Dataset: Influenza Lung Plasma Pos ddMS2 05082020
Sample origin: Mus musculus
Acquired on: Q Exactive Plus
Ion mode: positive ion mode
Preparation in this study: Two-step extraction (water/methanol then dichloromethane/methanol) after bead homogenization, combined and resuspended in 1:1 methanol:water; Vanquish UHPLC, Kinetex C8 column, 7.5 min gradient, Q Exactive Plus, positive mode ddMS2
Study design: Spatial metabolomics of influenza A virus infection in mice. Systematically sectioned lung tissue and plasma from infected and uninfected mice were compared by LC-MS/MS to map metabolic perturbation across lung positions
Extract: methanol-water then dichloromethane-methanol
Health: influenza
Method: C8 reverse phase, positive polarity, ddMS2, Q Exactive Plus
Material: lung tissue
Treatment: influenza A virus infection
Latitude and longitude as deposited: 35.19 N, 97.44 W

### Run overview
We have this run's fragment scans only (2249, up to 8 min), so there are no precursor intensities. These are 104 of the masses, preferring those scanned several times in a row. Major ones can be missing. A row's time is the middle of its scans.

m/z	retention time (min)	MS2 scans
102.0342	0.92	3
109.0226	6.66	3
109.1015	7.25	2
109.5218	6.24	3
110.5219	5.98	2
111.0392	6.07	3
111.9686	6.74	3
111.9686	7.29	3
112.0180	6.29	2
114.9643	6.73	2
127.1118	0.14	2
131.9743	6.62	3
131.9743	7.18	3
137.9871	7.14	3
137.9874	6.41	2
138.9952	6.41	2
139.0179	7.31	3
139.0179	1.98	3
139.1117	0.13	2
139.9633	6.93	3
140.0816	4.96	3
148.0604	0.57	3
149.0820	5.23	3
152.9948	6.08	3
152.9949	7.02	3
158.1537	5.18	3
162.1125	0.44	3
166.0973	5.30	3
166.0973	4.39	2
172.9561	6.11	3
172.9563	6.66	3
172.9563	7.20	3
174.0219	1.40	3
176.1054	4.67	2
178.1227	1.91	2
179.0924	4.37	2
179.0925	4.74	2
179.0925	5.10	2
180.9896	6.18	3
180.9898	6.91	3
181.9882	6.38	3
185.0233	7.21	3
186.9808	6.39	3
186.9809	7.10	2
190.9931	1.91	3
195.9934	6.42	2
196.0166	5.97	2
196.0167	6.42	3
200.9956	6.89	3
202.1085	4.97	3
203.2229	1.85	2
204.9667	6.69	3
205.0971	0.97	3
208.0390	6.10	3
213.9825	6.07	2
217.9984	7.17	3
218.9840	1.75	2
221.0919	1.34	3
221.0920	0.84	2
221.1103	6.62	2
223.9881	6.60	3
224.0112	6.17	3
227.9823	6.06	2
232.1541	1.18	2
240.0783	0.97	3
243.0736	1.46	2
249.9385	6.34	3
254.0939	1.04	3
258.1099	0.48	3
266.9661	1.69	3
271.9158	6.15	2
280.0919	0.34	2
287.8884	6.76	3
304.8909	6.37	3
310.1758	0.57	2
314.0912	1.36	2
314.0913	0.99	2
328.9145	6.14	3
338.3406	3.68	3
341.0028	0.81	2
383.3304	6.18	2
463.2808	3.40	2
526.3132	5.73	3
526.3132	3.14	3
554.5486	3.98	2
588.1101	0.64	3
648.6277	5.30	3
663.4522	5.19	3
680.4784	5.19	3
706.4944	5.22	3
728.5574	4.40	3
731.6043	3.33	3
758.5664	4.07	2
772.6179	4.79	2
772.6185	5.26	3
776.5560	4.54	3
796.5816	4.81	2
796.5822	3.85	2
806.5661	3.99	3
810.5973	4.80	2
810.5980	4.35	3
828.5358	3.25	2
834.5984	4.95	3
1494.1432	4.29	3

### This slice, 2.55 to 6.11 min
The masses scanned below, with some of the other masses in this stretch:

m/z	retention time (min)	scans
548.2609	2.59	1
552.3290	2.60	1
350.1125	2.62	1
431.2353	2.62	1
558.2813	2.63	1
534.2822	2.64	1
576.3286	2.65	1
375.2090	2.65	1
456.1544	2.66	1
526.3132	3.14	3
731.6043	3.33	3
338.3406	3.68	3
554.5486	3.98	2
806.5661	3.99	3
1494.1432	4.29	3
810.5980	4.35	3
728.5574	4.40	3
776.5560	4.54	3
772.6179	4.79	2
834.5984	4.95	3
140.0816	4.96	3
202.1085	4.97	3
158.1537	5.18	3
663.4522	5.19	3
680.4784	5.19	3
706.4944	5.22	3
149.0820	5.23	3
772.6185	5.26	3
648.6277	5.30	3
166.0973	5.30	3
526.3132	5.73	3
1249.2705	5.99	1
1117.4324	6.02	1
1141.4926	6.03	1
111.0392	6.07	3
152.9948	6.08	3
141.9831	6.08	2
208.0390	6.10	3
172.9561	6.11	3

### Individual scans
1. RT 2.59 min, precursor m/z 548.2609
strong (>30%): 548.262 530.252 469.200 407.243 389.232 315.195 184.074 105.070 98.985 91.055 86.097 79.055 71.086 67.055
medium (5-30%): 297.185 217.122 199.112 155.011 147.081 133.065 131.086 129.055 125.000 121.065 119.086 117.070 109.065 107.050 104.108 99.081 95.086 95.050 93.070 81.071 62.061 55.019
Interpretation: Best ion formula, uncertain: C25H43NO10P+.
Assigned peaks:
- 55.019 C3H3O+
- 62.061 C2H8NO+
- 67.055 C5H7+
- 71.086 C5H11+
- 79.055 C6H7+
- 81.071 C6H9+
- 86.097 C5H12N+
- 91.055 C7H7+
- 93.070 C7H9+
- 95.050 C6H7O+
- 95.086 C7H11+
- 98.985 H4O4P+
- 99.081 C6H11O+
- 104.108 C5H14NO+
- 105.070 C8H9+
- 107.050 C7H7O+
- 109.065 C7H9O+
- 117.070 C9H9+
- 119.086 C9H11+
- 121.065 C8H9O+
- 125.000 C2H6O4P+
- 129.055 C6H9O3+
- 131.086 C10H11+
- 133.065 C9H9O+
- 147.081 C10H11O+
- 155.011 C3H8O5P+
- 184.074 C5H15NO4P+
- 199.112 C14H15O+
- 407.243 C23H35O6+
- 469.200 C23H34O8P+
- 530.252 C25H41NO9P+ (H2O lost)
- 548.262 C25H43NO10P+ precursor

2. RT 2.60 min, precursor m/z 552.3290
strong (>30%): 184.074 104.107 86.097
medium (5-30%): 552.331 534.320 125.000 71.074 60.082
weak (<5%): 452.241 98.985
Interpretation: Tentatively the lipid LPC 18:2;O2 (C26H50NO9P, [M+H]+).
Assigned peaks:
- 60.082 C3H10N+
- 86.097 C5H12N+
- 98.985 H4O4P+
- 104.107 C5H14NO+
- 125.000 C2H6O4P+
- 184.074 C5H15NO4P+
- 534.320 C26H49NO8P+ (H2O lost)
- 552.331 C26H51NO9P+ precursor

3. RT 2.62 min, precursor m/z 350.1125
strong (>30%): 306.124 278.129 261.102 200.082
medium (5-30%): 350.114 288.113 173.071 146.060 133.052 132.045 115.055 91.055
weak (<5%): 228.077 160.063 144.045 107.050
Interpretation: C19H16N3O4+; most likely C19H15N3O4 as [M+H]+. No structure assigned.
Assigned peaks:
- 91.055 C7H7+
- 107.050 C7H7O+
- 115.055 C9H7+
- 132.045 C8H6NO+
- 144.045 C9H6NO+
- 146.060 C9H8NO+
- 173.071 C10H9N2O+
- 200.082 C11H10N3O+
- 261.102 C17H13N2O+ (C2H3NO3 lost)
- 278.129 C17H16N3O+ (C2O3 lost)
- 288.113 C18H14N3O+ (CH2O3 lost)
- 306.124 C18H16N3O2+ (CO2 lost)
- 350.114 C19H16N3O4+ precursor

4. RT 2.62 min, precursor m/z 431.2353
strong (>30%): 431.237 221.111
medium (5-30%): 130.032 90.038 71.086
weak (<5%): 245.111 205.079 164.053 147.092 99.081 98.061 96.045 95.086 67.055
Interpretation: Formula candidates: C24H35N2O3S+, score 0.68. The first would be C24H34N2O3S as [M+H]+. Assuming C24H35N2O3S+: peaks explained: 245.111 C14H17N2S+, 221.111 C12H17N2S+, 205.079 C11H13N2S+, 164.053 C9H10NS+, 147.092 C9H11N2+, 130.032 C5H8NOS+, 99.081 C6H11O+, 95.086 C7H11+, 90.038 C3H8NS+, 71.086 C5H11+.

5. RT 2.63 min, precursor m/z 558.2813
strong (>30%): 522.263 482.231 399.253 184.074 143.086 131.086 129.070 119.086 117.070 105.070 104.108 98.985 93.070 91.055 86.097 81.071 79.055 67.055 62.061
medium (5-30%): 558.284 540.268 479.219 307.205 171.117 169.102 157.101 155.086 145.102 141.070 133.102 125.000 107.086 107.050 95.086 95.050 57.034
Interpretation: Formula candidates: C27H45NO9P+, score 0.77; C29H40N3O8+, score 0.11. The first would be C27H44NO9P as [M+H]+. Assuming C27H45NO9P+: assigned ions: 522.263 C27H41NO7P+, 482.231 C24H37NO7P+, 479.219 C25H36O7P+, 307.205 C15H32O4P+, 184.074 C5H15NO4P+, 169.102 C13H13+, 157.101 C12H13+, 155.086 C12H11+, 145.102 C11H13+, 143.086 C11H11+, 141.070 C11H9+, 133.102 C10H13+, 131.086 C10H11+, 129.070 C10H9+, 125.000 C2H6O4P+, 119.086 C9H11+, 117.070 C9H9+, 107.086 C8H11+, 107.050 C7H7O+, 105.070 C8H9+, 104.108 C5H14NO+, 98.985 H4O4P+, 95.086 C7H11+, 95.050 C6H7O+, 93.070 C7H9+, 91.055 C7H7+, 86.097 C5H12N+, 81.071 C6H9+, 79.055 C6H7+, 67.055 C5H7+, 62.061 C2H8NO+, 57.034 C3H5O+. Precursor loses 2 H2O to 522.263.

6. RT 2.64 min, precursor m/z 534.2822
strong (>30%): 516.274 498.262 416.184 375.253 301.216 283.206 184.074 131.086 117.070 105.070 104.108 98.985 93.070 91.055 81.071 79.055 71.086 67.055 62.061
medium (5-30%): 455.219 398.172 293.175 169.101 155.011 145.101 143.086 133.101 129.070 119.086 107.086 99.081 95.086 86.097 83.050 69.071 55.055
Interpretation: Tentatively the lipid LPE 20:4;O2 (C25H44NO9P, [M+H]+).
Assigned peaks:
- 55.055 C4H7+
- 62.061 C2H8NO+
- 67.055 C5H7+
- 69.071 C5H9+
- 71.086 C5H11+
- 79.055 C6H7+
- 81.071 C6H9+
- 83.050 C5H7O+
- 86.097 C5H12N+
- 91.055 C7H7+
- 93.070 C7H9+
- 95.086 C7H11+
- 98.985 H4O4P+
- 99.081 C6H11O+
- 104.108 C5H14NO+
- 105.070 C8H9+
- 107.086 C8H11+
- 117.070 C9H9+
- 119.086 C9H11+
- 129.070 C10H9+
- 131.086 C10H11+
- 133.101 C10H13+
- 143.086 C11H11+
- 145.101 C11H13+
- 155.011 C3H8O5P+
- 169.101 C13H13+
- 184.074 C5H15NO4P+
- 293.175 C17H25O4+
- 301.216 C20H29O2+
- 375.253 C23H35O4+
- 416.184 C19H31NO7P+
- 455.219 C23H36O7P+
- 498.262 C25H41NO7P+ (2 H2O lost)
- 516.274 C25H43NO8P+ (H2O lost)

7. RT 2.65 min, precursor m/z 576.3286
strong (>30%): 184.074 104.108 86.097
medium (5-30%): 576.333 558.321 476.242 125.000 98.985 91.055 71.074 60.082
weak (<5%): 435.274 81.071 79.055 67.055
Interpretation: C28H51NO9P+; most likely C28H50NO9P as [M+H]+. No structure assigned.
Assigned peaks:
- 60.082 C3H10N+
- 79.055 C6H7+
- 86.097 C5H12N+
- 91.055 C7H7+
- 98.985 H4O4P+
- 104.108 C5H14NO+
- 125.000 C2H6O4P+
- 184.074 C5H15NO4P+
- 476.242 C22H39NO8P+
- 558.321 C28H49NO8P+ (H2O lost)
- 576.333 C28H51NO9P+ precursor

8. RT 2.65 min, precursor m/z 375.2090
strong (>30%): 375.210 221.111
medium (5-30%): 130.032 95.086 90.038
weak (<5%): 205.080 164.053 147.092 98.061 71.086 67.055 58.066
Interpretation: Formula candidates: C21H31N2O2S+, score 0.62. The first would be C21H30N2O2S as [M+H]+. Assuming C21H31N2O2S+: assigned product ions: 221.111 C12H17N2S+, 205.080 C11H13N2S+, 147.092 C9H11N2+, 130.032 C5H8NOS+, 95.086 C7H11+, 90.038 C3H8NS+, 71.086 C5H11+, 67.055 C5H7+, 58.066 C3H8N+.

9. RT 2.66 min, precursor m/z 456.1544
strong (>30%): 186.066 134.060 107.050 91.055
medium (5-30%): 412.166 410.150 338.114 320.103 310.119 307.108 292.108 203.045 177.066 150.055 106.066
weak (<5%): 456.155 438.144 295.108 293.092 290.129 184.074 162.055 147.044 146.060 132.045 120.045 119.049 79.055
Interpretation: Best ion formula, uncertain: C26H22N3O5+.
Assigned peaks:
- 79.055 C6H7+
- 91.055 C7H7+
- 106.066 C7H8N+
- 107.050 C7H7O+
- 132.045 C8H6NO+
- 134.060 C8H8NO+
- 147.044 C9H7O2+
- 150.055 C8H8NO2+
- 177.066 C9H9N2O2+
- 186.066 C10H8N3O+
- 203.045 C10H7N2O3+
- 290.129 C18H16N3O+
- 292.108 C17H14N3O2+
- 295.108 C17H15N2O3+
- 307.108 C18H15N2O3+
- 310.119 C17H16N3O3+
- 320.103 C18H14N3O3+
- 338.114 C18H16N3O4+
- 410.150 C25H20N3O3+ (CH2O2 lost)
- 412.166 C25H22N3O3+ (CO2 lost)
- 456.155 C26H22N3O5+ precursor
Candidates for C26H21N3O5 [M+H]+, with the chance of each:
- coelenterazine dioxetanone, O=C1OOC1(Cc1ccc(O)cc1)Nc1ncc(-c2ccc(O)cc2)nc1Cc1ccccc1 (29%)
- not listed (71%)

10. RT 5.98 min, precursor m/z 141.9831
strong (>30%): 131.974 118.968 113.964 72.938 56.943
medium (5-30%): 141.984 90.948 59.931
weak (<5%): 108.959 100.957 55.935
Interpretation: Likely inorganic or metal-containing ion.

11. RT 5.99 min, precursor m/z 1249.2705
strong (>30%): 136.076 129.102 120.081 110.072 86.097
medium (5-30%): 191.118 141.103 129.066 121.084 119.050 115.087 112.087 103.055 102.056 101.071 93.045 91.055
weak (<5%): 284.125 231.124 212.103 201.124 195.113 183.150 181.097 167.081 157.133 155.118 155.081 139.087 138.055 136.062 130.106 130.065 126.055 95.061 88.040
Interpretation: By mass alone: 129.066 C5H9N2O2+, 120.081 C8H10N+, 115.087 C5H11N2O+, 112.087 C5H10N3+, 110.072 C5H8N3+, 103.055 C8H7+, 102.056 C4H8NO2+, 101.071 C4H9N2O+, 93.045 C5H5N2+, 91.055 C7H7+, 86.097 C5H12N+.

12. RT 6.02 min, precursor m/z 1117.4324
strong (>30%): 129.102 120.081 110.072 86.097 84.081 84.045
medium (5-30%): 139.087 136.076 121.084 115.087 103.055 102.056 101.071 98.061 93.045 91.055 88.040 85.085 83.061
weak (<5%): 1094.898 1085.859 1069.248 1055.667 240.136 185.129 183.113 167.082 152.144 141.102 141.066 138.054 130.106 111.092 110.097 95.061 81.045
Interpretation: By mass alone: 120.081 C8H10N+, 115.087 C5H11N2O+, 110.072 C5H8N3+, 103.055 C8H7+, 102.056 C4H8NO2+, 101.071 C4H9N2O+, 98.061 C5H8NO+, 93.045 C5H5N2+, 91.055 C7H7+, 88.040 C3H6NO2+, 86.097 C5H12N+, 84.081 C5H10N+, 84.045 C4H6NO+, 83.061 C4H7N2+.

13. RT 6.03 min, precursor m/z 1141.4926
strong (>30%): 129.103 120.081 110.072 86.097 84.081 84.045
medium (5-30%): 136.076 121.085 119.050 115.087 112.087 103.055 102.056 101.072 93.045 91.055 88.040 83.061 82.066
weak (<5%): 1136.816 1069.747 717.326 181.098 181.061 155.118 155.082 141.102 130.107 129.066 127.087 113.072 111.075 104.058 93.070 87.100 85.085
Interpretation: By mass alone: 120.081 C8H10N+, 115.087 C5H11N2O+, 112.087 C5H10N3+, 110.072 C5H8N3+, 103.055 C8H7+, 102.056 C4H8NO2+, 101.072 C4H9N2O+, 93.045 C5H5N2+, 91.055 C7H7+, 88.040 C3H6NO2+, 86.097 C5H12N+, 84.081 C5H10N+, 84.045 C4H6NO+, 83.061 C4H7N2+, 82.066 C5H8N+.

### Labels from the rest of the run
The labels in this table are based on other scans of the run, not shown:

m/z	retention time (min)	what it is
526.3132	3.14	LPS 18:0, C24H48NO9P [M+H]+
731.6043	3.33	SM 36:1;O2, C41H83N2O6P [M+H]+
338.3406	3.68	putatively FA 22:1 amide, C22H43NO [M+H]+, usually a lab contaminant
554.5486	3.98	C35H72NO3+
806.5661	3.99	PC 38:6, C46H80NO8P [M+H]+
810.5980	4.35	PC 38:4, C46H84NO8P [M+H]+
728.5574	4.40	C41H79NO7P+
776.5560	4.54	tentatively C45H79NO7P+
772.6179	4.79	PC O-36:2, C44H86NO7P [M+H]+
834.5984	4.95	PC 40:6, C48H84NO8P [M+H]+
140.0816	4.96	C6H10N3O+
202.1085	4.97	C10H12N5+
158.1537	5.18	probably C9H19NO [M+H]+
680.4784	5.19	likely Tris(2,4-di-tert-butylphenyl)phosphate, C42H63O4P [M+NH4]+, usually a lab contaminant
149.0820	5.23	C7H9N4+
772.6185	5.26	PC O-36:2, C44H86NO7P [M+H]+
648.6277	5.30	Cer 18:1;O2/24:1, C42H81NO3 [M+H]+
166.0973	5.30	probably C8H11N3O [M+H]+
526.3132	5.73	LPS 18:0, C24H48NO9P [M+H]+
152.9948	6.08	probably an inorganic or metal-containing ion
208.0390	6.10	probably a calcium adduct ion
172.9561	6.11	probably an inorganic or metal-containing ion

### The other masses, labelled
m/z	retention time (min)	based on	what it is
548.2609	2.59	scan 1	tentatively C25H43NO10P+
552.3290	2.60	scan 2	tentatively LPC 18:2;O2, C26H50NO9P [M+H]+
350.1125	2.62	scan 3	probably C19H15N3O4 [M+H]+
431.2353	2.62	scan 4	not assigned
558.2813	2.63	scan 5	not assigned
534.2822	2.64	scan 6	tentatively LPE 20:4;O2, C25H44NO9P [M+H]+
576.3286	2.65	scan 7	probably C28H50NO9P [M+H]+
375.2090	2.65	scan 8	not assigned
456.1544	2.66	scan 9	tentatively C26H22N3O5+
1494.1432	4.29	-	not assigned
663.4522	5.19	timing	probably [M+H]+ of the molecule that gives 680.4784 (likely Tris(2,4-di-tert-butylphenyl)phosphate), usually a lab contaminant
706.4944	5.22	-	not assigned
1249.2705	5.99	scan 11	not assigned
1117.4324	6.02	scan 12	not assigned
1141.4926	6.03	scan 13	not assigned
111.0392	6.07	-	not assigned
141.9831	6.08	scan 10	probably an inorganic or metal-containing ion

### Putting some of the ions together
- At 5.19 min, 2 masses probably come from one molecule, likely Tris(2,4-di-tert-butylphenyl)phosphate (C42H63O4P), usually a lab contaminant: 680.4784 [M+NH4]+ and 663.4522 [M+H]+.